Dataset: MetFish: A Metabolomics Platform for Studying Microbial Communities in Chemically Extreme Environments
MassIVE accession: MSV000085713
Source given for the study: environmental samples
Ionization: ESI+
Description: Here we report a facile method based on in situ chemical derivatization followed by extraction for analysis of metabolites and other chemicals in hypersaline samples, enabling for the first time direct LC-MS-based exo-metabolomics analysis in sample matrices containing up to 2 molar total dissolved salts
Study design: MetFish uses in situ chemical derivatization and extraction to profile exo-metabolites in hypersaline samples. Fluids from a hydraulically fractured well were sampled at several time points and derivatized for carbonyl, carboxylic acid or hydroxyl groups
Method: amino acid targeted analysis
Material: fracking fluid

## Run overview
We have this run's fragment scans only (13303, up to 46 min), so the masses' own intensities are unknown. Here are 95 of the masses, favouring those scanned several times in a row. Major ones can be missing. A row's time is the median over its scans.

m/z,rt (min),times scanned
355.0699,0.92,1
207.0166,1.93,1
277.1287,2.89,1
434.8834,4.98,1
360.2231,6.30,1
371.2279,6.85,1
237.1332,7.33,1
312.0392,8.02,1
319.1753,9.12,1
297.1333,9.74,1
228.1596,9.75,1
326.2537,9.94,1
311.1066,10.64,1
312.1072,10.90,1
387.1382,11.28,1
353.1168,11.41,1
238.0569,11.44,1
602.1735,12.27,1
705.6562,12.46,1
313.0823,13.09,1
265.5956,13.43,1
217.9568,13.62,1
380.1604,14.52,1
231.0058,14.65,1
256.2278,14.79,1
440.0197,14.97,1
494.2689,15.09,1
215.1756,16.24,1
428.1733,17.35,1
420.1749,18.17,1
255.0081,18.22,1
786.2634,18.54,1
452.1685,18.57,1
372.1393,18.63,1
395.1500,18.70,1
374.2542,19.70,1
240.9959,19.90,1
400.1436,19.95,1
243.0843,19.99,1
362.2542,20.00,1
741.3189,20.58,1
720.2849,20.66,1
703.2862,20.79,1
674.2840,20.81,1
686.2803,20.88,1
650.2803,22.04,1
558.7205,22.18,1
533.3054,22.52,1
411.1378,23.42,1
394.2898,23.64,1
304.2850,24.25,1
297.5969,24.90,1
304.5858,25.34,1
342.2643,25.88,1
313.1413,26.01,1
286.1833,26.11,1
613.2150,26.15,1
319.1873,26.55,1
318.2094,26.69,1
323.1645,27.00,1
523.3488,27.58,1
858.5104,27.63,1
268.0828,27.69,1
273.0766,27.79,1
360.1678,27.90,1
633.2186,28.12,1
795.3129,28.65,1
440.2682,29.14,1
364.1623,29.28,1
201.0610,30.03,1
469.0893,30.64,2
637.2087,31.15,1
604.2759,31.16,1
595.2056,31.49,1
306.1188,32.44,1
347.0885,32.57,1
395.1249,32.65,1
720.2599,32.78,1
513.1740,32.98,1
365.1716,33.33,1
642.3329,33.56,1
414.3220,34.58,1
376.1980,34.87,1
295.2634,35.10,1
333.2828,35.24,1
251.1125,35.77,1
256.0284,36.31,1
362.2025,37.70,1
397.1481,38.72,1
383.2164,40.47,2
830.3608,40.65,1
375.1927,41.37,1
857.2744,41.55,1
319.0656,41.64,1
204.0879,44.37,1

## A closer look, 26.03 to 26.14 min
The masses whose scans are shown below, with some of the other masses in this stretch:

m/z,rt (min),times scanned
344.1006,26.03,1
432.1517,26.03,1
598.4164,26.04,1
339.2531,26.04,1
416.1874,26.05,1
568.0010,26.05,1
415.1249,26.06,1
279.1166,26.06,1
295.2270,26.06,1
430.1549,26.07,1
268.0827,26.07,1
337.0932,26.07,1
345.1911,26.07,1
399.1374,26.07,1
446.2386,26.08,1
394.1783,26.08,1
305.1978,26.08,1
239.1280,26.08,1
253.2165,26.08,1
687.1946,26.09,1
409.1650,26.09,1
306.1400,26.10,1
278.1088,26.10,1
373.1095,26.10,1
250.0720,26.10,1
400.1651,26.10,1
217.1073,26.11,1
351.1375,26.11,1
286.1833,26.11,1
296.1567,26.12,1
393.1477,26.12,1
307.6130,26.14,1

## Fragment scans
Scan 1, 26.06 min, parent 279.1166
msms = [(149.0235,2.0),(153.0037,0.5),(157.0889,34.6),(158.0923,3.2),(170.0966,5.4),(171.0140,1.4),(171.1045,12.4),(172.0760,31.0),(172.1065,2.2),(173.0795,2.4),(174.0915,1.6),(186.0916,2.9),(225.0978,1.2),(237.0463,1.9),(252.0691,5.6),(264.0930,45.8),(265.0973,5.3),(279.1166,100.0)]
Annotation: Tentatively 5-(dimethylamino)-N,N-dimethylnaphthalene-1-sulfonamide, CN(C)c1cccc2c(S(=O)(=O)N(C)C)cccc12 or a related isomer (C14H18N2O2S, [M+H]+). Class: Naphthalenes.
Peak formulas, by exact mass: 157.0889 = C11H11N+•; 172.0760 = C11H10NO+ (loss of C3H9NOS); 186.0916 = C12H12NO+ (loss of C2H7NOS); 264.0930 = C13H16N2O2S+•; 279.1166 = C14H19N2O2S+ (precursor)
Possible structures for C14H18N2O2S [M+H]+ (probability): 5-(dimethylamino)-N,N-dimethylnaphthalene-1-sulfonamide, CN(C)c1cccc2c(S(=O)(=O)N(C)C)cccc12 (0.18); 5-(dimethylamino)-N-ethylnaphthalene-1-sulfonamide, CCNS(=O)(=O)c1cccc2c(N(C)C)cccc12 (0.18); other (0.64)

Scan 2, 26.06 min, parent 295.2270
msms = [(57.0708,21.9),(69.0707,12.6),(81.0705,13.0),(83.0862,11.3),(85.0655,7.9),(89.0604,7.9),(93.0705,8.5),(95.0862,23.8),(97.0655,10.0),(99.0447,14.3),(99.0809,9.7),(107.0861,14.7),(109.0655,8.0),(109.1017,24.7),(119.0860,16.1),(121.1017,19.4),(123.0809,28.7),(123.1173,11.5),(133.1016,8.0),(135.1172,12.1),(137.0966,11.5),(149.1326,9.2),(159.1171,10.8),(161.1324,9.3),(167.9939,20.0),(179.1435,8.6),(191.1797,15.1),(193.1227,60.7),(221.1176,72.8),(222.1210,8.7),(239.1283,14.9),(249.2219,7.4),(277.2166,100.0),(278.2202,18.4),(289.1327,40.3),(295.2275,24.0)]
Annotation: Ion C18H31O3+, likely [M+H]+ of C18H30O3; structure open.
Peak formulas, by exact mass: 57.0708 = C4H9+; 69.0707 = C5H9+; 81.0705 = C6H9+; 83.0862 = C6H11+; 85.0655 = C5H9O+; 93.0705 = C7H9+; 95.0862 = C7H11+; 97.0655 = C6H9O+ (loss of C12H22O2); 99.0447 = C5H7O2+ (loss of C13H24O); 99.0809 = C6H11O+ (loss of C12H20O2); 107.0861 = C8H11+ (loss of C10H20O3); 109.0655 = C7H9O+ (loss of C11H22O2); 109.1017 = C8H13+ (loss of C10H18O3); 119.0860 = C9H11+ (loss of C9H20O3); 121.1017 = C9H13+ (loss of C9H18O3); 123.0809 = C8H11O+ (loss of C10H20O2); 123.1173 = C9H15+ (loss of C9H16O3); 133.1016 = C10H13+ (loss of C8H18O3); 135.1172 = C10H15+ (loss of C8H16O3); 137.0966 = C9H13O+ (loss of C9H18O2); 149.1326 = C11H17+ (loss of C7H14O3); 159.1171 = C12H15+; 161.1324 = C12H17+ (loss of C6H14O3); 179.1435 = C12H19O+ (loss of C6H12O2); 191.1797 = C14H23+ (loss of C4H8O3); 193.1227 = C12H17O2+ (loss of C6H14O); 249.2219 = C17H29O+ (loss of CH2O2); 277.2166 = C18H29O2+ (loss of H2O); 295.2275 = C18H31O3+ (precursor)

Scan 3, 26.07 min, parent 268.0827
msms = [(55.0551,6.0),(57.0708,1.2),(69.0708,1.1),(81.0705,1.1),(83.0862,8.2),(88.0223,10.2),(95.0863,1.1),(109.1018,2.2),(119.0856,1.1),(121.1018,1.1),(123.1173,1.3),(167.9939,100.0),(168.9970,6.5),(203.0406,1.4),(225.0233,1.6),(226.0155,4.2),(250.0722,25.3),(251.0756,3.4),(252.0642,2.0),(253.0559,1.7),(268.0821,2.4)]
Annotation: Ion C13H18NOS2+, likely [M+H]+ of C13H17NOS2; structure open. Class: Benzothiazoles.
Peak formulas, by exact mass: 55.0551 = C4H7+; 83.0862 = C6H11+ (loss of C7H7NOS2); 88.0223 = C3H6NS+ (loss of C10H12OS); 167.9939 = C7H6NS2+ (loss of C6H12O); 250.0722 = C13H16NS2+ (loss of H2O); 268.0821 = C13H18NOS2+ (precursor)
Possible structures for C13H17NOS2 [M+H]+ (probability): 3-(1,3-benzothiazol-2-ylsulfanylmethyl)pentan-3-ol, CCC(O)(CC)CSc1nc2ccccc2s1 (0.23); 1-(1,3-benzothiazol-2-ylsulfanyl)-2,3-dimethylbutan-2-ol, CC(C)C(C)(O)CSc1nc2ccccc2s1 (0.16); other (0.61)

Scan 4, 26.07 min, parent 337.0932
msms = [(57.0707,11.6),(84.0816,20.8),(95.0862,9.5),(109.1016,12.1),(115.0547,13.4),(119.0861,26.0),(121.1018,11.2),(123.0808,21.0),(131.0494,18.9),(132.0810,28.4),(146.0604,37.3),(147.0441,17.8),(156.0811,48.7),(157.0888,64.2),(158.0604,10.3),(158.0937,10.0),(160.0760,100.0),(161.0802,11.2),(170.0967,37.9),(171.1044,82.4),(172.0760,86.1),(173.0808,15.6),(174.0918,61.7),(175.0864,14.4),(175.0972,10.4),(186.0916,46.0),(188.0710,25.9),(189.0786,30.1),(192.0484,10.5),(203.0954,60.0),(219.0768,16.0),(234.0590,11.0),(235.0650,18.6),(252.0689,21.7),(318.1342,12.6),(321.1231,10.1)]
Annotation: Small ions: 156.0811 C11H10N+, 132.0810 C9H10N+, 121.1018 C9H13+, 119.0861 C9H11+, 115.0547 C9H7+, 109.1016 C8H13+, 95.0862 C7H11+, 84.0816 C5H10N+, 57.0707 C4H9+. Ranked ion formulas (unconfirmed): C17H13N4O4+, score 0.34. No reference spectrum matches.

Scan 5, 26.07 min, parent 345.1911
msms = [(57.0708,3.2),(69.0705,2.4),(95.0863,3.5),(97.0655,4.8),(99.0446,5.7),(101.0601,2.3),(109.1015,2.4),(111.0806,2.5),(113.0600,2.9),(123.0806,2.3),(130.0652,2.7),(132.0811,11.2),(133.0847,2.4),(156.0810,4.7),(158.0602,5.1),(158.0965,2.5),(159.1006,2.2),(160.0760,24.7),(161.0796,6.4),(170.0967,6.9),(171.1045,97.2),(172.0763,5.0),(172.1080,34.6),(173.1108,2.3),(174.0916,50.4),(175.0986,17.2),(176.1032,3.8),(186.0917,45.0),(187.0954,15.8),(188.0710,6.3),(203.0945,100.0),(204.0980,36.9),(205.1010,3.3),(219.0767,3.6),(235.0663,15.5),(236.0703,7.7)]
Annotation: Small ions: 132.0811 C9H10N+, 99.0446 C5H7O2+. No formula scored well. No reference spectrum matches.

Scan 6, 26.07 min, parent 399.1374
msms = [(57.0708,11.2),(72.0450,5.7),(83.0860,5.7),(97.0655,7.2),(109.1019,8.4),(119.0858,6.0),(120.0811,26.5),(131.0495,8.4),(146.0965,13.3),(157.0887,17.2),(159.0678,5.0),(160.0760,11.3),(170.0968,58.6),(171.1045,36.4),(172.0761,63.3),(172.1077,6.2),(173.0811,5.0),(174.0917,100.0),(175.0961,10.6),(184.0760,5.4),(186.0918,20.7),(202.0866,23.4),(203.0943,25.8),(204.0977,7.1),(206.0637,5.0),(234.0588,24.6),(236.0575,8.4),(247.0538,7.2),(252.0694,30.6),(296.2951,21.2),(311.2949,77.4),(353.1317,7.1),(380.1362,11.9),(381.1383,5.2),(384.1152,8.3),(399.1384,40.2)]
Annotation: Tentatively CN(C)c1cccc2c(S(=O)(=O)NC(Cc3ccccc3)C(=O)O)cccc12 or a related isomer (C21H22N2O4S, [M+H]+).
Peak formulas, by exact mass: 57.0708 = C4H9+; 72.0450 = C3H6NO+; 83.0860 = C6H11+; 97.0655 = C6H9O+; 109.1019 = C8H13+; 119.0858 = C9H11+; 120.0811 = C8H10N+; 131.0495 = C9H7O+; 146.0965 = C10H12N+; 157.0887 = C11H11N+•; 160.0760 = C10H10NO+; 172.0761 = C11H10NO+; 184.0760 = C12H10NO+; 186.0918 = C12H12NO+; 202.0866 = C12H12NO2+ (loss of C9H11NO2S); 203.0943 = C12H13NO2+•; 206.0637 = C11H12NOS+ (loss of C10H11NO3); 234.0588 = C12H12NO2S+ (loss of C9H11NO2); 247.0538 = C12H11N2O2S+ (loss of C9H12O2); 399.1384 = C21H23N2O4S+ (precursor)
Possible structures for C21H22N2O4S [M+H]+ (probability): CN(C)c1cccc2c(S(=O)(=O)NC(Cc3ccccc3)C(=O)O)cccc12 (0.26); other (0.74)

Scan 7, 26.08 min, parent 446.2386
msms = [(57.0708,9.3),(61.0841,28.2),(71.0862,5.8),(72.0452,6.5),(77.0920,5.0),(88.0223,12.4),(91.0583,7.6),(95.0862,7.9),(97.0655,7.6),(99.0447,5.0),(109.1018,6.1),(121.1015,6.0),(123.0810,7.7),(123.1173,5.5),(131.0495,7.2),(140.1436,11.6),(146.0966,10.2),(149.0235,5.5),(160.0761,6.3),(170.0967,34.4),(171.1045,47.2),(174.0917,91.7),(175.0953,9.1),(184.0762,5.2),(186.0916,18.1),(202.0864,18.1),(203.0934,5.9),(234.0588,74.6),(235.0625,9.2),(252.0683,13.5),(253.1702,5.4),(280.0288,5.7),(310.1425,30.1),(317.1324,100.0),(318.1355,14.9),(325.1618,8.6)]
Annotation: Small ions: 146.0966 C10H12N+, 140.1436 C9H18N+, 123.1173 C9H15+, 123.0810 C8H11O+, 121.1015 C9H13+, 109.1018 C8H13+, 97.0655 C6H9O+, 95.0862 C7H11+, 72.0452 C3H6NO+, 71.0862 C5H11+, 57.0708 C4H9+. No formula scored well. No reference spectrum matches.

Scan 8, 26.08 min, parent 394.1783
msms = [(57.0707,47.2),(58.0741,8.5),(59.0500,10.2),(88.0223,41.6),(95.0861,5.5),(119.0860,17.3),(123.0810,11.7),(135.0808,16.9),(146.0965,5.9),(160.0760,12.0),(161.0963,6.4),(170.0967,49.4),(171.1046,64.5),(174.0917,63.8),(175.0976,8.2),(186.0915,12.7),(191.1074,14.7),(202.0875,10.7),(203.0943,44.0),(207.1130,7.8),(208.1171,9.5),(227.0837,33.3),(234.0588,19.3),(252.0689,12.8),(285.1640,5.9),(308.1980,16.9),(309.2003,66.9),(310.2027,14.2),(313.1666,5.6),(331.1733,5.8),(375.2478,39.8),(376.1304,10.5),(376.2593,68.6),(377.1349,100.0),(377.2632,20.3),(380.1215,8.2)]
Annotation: Small ions: 146.0965 C10H12N+, 123.0810 C8H11O+, 119.0860 C9H11+, 95.0861 C7H11+, 59.0500 C3H7O+, 57.0707 C4H9+. No formula scored well. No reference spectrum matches.

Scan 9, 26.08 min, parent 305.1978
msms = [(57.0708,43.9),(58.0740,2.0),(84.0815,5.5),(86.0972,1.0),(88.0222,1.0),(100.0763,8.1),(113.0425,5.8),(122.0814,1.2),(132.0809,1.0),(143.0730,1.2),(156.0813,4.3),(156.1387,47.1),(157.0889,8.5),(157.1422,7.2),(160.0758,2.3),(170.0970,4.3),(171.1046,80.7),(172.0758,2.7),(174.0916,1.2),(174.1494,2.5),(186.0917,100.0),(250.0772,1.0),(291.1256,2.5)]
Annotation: Small ions: 100.0763 C5H10NO+, 84.0815 C5H10N+, 57.0708 C4H9+. Ranked ion formulas (unconfirmed): C16H25N4O2+, score 0.39. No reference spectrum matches.

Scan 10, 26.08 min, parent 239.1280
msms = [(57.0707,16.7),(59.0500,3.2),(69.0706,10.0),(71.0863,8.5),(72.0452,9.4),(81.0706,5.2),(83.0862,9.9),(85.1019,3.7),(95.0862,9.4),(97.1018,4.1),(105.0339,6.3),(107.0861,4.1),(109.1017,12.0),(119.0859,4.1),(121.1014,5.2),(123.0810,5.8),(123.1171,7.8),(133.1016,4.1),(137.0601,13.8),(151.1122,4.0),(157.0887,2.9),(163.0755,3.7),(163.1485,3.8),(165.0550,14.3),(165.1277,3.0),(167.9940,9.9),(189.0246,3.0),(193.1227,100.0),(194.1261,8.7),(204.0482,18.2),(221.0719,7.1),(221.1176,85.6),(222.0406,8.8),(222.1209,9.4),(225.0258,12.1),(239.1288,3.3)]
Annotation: Composition C13H19O4+; not identified further.
Peak formulas, by exact mass: 57.0707 = C4H9+ (loss of C9H10O4); 69.0706 = C5H9+ (loss of C8H10O4); 71.0863 = C5H11+ (loss of C8H8O4); 81.0706 = C6H9+ (loss of C7H10O4); 83.0862 = C6H11+ (loss of C7H8O4); 95.0862 = C7H11+ (loss of C6H8O4); 97.1018 = C7H13+ (loss of C6H6O4); 105.0339 = C7H5O+ (loss of C6H14O3); 107.0861 = C8H11+ (loss of C5H8O4); 109.1017 = C8H13+ (loss of C5H6O4); 119.0859 = C9H11+ (loss of C4H8O4); 121.1014 = C9H13+ (loss of C4H6O4); 123.0810 = C8H11O+ (loss of C5H8O3); 123.1171 = C9H15+ (loss of C4H4O4); 133.1016 = C10H13+ (loss of C3H6O4); 137.0601 = C8H9O2+ (loss of C5H10O2); 151.1122 = C10H15O+ (loss of C3H4O3); 165.0550 = C9H9O3+ (loss of C4H10O); 193.1227 = C12H17O2+ (loss of CH2O2); 221.1176 = C13H17O3+ (loss of H2O); 239.1288 = C13H19O4+ (precursor)

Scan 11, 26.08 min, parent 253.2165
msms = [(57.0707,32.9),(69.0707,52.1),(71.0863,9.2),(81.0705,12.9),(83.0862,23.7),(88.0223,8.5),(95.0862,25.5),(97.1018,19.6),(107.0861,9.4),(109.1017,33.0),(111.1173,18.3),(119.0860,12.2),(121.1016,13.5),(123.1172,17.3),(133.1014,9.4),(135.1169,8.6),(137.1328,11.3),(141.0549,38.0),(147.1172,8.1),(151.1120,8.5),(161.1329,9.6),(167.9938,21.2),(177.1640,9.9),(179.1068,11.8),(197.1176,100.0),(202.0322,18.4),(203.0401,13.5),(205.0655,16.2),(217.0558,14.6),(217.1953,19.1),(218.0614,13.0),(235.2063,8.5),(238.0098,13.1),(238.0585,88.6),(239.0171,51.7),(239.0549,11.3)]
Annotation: Composition C16H29O2+; not identified further.

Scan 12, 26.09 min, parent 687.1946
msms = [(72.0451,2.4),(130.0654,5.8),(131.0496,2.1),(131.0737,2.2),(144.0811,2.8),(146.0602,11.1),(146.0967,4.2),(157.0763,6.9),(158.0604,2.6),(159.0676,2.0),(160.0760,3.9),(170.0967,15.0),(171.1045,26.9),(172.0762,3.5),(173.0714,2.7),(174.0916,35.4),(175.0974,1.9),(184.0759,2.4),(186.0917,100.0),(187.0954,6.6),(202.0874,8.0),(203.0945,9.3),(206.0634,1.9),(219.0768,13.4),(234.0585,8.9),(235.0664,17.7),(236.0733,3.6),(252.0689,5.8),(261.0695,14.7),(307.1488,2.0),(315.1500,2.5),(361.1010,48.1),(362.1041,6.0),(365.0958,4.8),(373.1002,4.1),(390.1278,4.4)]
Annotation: Small ions: 157.0763 C10H9N2+, 130.0654 C9H8N+. No formula scored well. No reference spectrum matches.

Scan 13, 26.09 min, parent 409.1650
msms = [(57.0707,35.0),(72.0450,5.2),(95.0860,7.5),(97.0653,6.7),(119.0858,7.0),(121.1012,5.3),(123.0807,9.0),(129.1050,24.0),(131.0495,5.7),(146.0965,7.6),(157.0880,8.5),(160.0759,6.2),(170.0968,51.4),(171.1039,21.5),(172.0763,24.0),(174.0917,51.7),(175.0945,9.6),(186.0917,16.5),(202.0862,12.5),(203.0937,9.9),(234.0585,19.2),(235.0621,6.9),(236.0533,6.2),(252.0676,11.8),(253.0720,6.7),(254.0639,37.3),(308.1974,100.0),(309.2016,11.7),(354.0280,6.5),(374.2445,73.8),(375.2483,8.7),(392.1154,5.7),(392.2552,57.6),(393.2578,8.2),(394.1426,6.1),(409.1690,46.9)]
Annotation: Small ions: 146.0965 C10H12N+, 121.1012 C9H13+, 119.0858 C9H11+, 97.0653 C6H9O+, 95.0860 C7H11+, 72.0450 C3H6NO+, 57.0707 C4H9+. No formula scored well. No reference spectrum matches.

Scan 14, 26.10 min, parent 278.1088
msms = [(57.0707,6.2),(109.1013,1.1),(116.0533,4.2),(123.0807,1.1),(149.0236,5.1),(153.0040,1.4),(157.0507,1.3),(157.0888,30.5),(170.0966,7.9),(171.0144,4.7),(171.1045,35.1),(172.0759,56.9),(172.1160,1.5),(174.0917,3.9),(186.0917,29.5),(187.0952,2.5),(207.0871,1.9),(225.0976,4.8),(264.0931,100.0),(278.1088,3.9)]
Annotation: Small ions: 57.0707 C4H9+. No formula scored well. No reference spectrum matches.

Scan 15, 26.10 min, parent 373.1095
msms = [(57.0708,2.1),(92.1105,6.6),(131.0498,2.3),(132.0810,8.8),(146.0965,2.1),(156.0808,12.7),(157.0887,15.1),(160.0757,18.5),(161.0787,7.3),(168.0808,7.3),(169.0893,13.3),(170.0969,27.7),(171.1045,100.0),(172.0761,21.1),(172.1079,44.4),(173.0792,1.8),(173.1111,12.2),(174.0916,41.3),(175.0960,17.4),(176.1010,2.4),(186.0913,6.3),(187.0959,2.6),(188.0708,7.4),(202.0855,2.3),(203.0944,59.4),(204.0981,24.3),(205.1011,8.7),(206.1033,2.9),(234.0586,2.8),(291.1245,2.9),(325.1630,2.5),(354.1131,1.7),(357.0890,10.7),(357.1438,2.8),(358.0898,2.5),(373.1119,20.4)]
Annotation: Small ions: 132.0810 C9H10N+. No formula scored well. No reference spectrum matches.

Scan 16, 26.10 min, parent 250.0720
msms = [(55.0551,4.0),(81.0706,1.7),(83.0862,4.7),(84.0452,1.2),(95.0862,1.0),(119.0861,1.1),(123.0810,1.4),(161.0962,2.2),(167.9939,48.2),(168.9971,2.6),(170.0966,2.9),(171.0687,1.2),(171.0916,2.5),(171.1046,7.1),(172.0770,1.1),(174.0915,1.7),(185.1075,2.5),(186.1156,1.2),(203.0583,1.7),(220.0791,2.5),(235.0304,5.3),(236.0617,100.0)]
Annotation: Appears at about the same time as scan 3, and the two masses fit one molecule, C13H17NOS2, as [M+H]+ there and [M+H-H2O]+ here. So this ion is probably C13H16NS2+.

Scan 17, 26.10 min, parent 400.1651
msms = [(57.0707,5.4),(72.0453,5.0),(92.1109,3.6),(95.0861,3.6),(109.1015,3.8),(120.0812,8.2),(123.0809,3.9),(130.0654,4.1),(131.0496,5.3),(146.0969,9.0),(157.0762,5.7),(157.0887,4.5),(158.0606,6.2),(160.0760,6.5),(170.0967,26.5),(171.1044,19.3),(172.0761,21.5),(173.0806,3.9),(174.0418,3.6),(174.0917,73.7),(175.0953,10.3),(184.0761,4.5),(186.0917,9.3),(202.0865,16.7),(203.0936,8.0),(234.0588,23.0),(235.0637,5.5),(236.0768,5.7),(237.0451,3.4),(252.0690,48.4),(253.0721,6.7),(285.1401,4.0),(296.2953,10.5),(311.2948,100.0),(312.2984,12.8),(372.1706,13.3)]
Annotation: Neutral losses: CO to 372.1706. Small ions: 157.0762 C10H9N2+, 146.0969 C10H12N+, 120.0812 C8H10N+, 72.0453 C3H6NO+, 57.0707 C4H9+. No formula scored well. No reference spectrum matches.

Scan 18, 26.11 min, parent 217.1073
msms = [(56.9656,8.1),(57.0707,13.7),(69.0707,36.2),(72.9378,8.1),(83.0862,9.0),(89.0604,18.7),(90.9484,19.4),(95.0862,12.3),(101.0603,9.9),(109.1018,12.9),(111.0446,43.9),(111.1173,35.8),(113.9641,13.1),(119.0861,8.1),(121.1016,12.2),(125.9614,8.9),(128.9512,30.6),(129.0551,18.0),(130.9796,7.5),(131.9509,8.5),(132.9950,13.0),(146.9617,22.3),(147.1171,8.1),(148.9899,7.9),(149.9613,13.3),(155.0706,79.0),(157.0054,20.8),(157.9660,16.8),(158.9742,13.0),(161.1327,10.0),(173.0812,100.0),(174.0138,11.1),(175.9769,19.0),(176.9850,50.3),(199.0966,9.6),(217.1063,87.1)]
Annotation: Small ions: 147.1171 C11H15+, 129.0551 C6H9O3+, 111.1173 C8H15+, 111.0446 C6H7O2+, 109.1018 C8H13+, 101.0603 C5H9O2+, 95.0862 C7H11+, 89.0604 C4H9O2+, 83.0862 C6H11+, 69.0707 C5H9+, 57.0707 C4H9+. No formula scored well. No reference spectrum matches.

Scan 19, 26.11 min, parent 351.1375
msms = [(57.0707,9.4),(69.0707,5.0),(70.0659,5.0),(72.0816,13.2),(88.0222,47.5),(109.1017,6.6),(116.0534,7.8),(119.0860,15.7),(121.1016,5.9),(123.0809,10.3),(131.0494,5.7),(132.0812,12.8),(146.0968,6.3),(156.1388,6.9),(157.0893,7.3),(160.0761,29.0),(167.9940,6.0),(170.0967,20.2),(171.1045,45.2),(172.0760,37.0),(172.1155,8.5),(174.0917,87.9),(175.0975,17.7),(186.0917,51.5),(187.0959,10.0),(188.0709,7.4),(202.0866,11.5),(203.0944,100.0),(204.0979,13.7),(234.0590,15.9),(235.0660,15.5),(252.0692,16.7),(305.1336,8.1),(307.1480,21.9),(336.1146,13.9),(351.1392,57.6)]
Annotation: Neutral losses: CO2 to 307.1480. Ranked ion formulas (unconfirmed): C17H23N2O4S+, score 0.90. The first would be C17H22N2O4S as [M+H]+. Assuming C17H23N2O4S+: peaks explained: 307.1480 C16H23N2O2S+, 305.1336 C16H21N2O2S+, 252.0692 C12H14NO3S+, 234.0590 C12H12NO2S+, 202.0866 C12H12NO2+, 188.0709 C11H10NO2+, 186.0917 C12H12NO+, 172.1155 C9H18NS+, 172.0760 C11H10NO+, 160.0761 C10H10NO+, 156.1388 C9H18NO+, 146.0968 C10H12N+, 132.0812 C9H10N+, 131.0494 C9H7O+, 123.0809 C8H11O+, 121.1016 C9H13+, 119.0860 C9H11+, 116.0534 C5H10NS+, 109.1017 C8H13+, 88.0222 C3H6NS+, 72.0816 C4H10N+, 70.0659 C4H8N+, 69.0707 C5H9+, 57.0707 C4H9+. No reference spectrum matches.

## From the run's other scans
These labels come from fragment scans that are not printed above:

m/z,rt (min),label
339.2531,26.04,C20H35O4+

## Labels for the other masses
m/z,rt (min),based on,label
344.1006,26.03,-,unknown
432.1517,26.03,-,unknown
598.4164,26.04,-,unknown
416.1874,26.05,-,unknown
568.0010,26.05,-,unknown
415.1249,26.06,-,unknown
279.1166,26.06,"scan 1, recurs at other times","tentatively 5-(dimethylamino)-N,N-dimethylnaphthalene-1-sulfonamide or an isomer, C14H18N2O2S [M+H]+ (perhaps background, or a peak's tail)"
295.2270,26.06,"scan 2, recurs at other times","probably C18H30O3 [M+H]+ (perhaps background, or a peak's tail)"
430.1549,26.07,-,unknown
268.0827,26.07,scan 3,probably C13H17NOS2 [M+H]+
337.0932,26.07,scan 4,unknown
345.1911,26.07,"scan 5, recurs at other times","unknown (perhaps background, or a peak's tail)"
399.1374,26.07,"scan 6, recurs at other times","tentatively CN(C)c1cccc2c(S(=O)(=O)NC(Cc3ccccc3)C(=O)O)cccc12 or an isomer, C21H22N2O4S [M+H]+ (perhaps background, or a peak's tail)"
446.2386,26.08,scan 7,unknown
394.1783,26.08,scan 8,unknown
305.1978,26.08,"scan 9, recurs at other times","unknown (perhaps background, or a peak's tail)"
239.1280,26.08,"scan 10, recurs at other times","C13H19O4+ (perhaps background, or a peak's tail)"
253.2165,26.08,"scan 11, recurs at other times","probably C16H29O2+ (perhaps background, or a peak's tail)"
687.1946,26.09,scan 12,unknown
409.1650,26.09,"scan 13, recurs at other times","unknown (perhaps background, or a peak's tail)"
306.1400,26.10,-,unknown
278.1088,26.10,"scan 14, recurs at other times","unknown (perhaps background, or a peak's tail)"
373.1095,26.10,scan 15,unknown
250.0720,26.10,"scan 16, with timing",probably [M+H-H2O]+ of the molecule that gives 268.0827 (C13H17NOS2)
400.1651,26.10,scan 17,unknown
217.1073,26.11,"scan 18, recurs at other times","unknown (perhaps background, or a peak's tail)"
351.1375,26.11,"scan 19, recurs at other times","unknown (perhaps background, or a peak's tail)"
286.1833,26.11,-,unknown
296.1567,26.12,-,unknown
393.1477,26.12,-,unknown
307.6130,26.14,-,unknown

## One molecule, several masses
- At 26.07 min, 2 masses probably come from one molecule, C13H17NOS2: 268.0827 [M+H]+ and 250.0720 [M+H-H2O]+.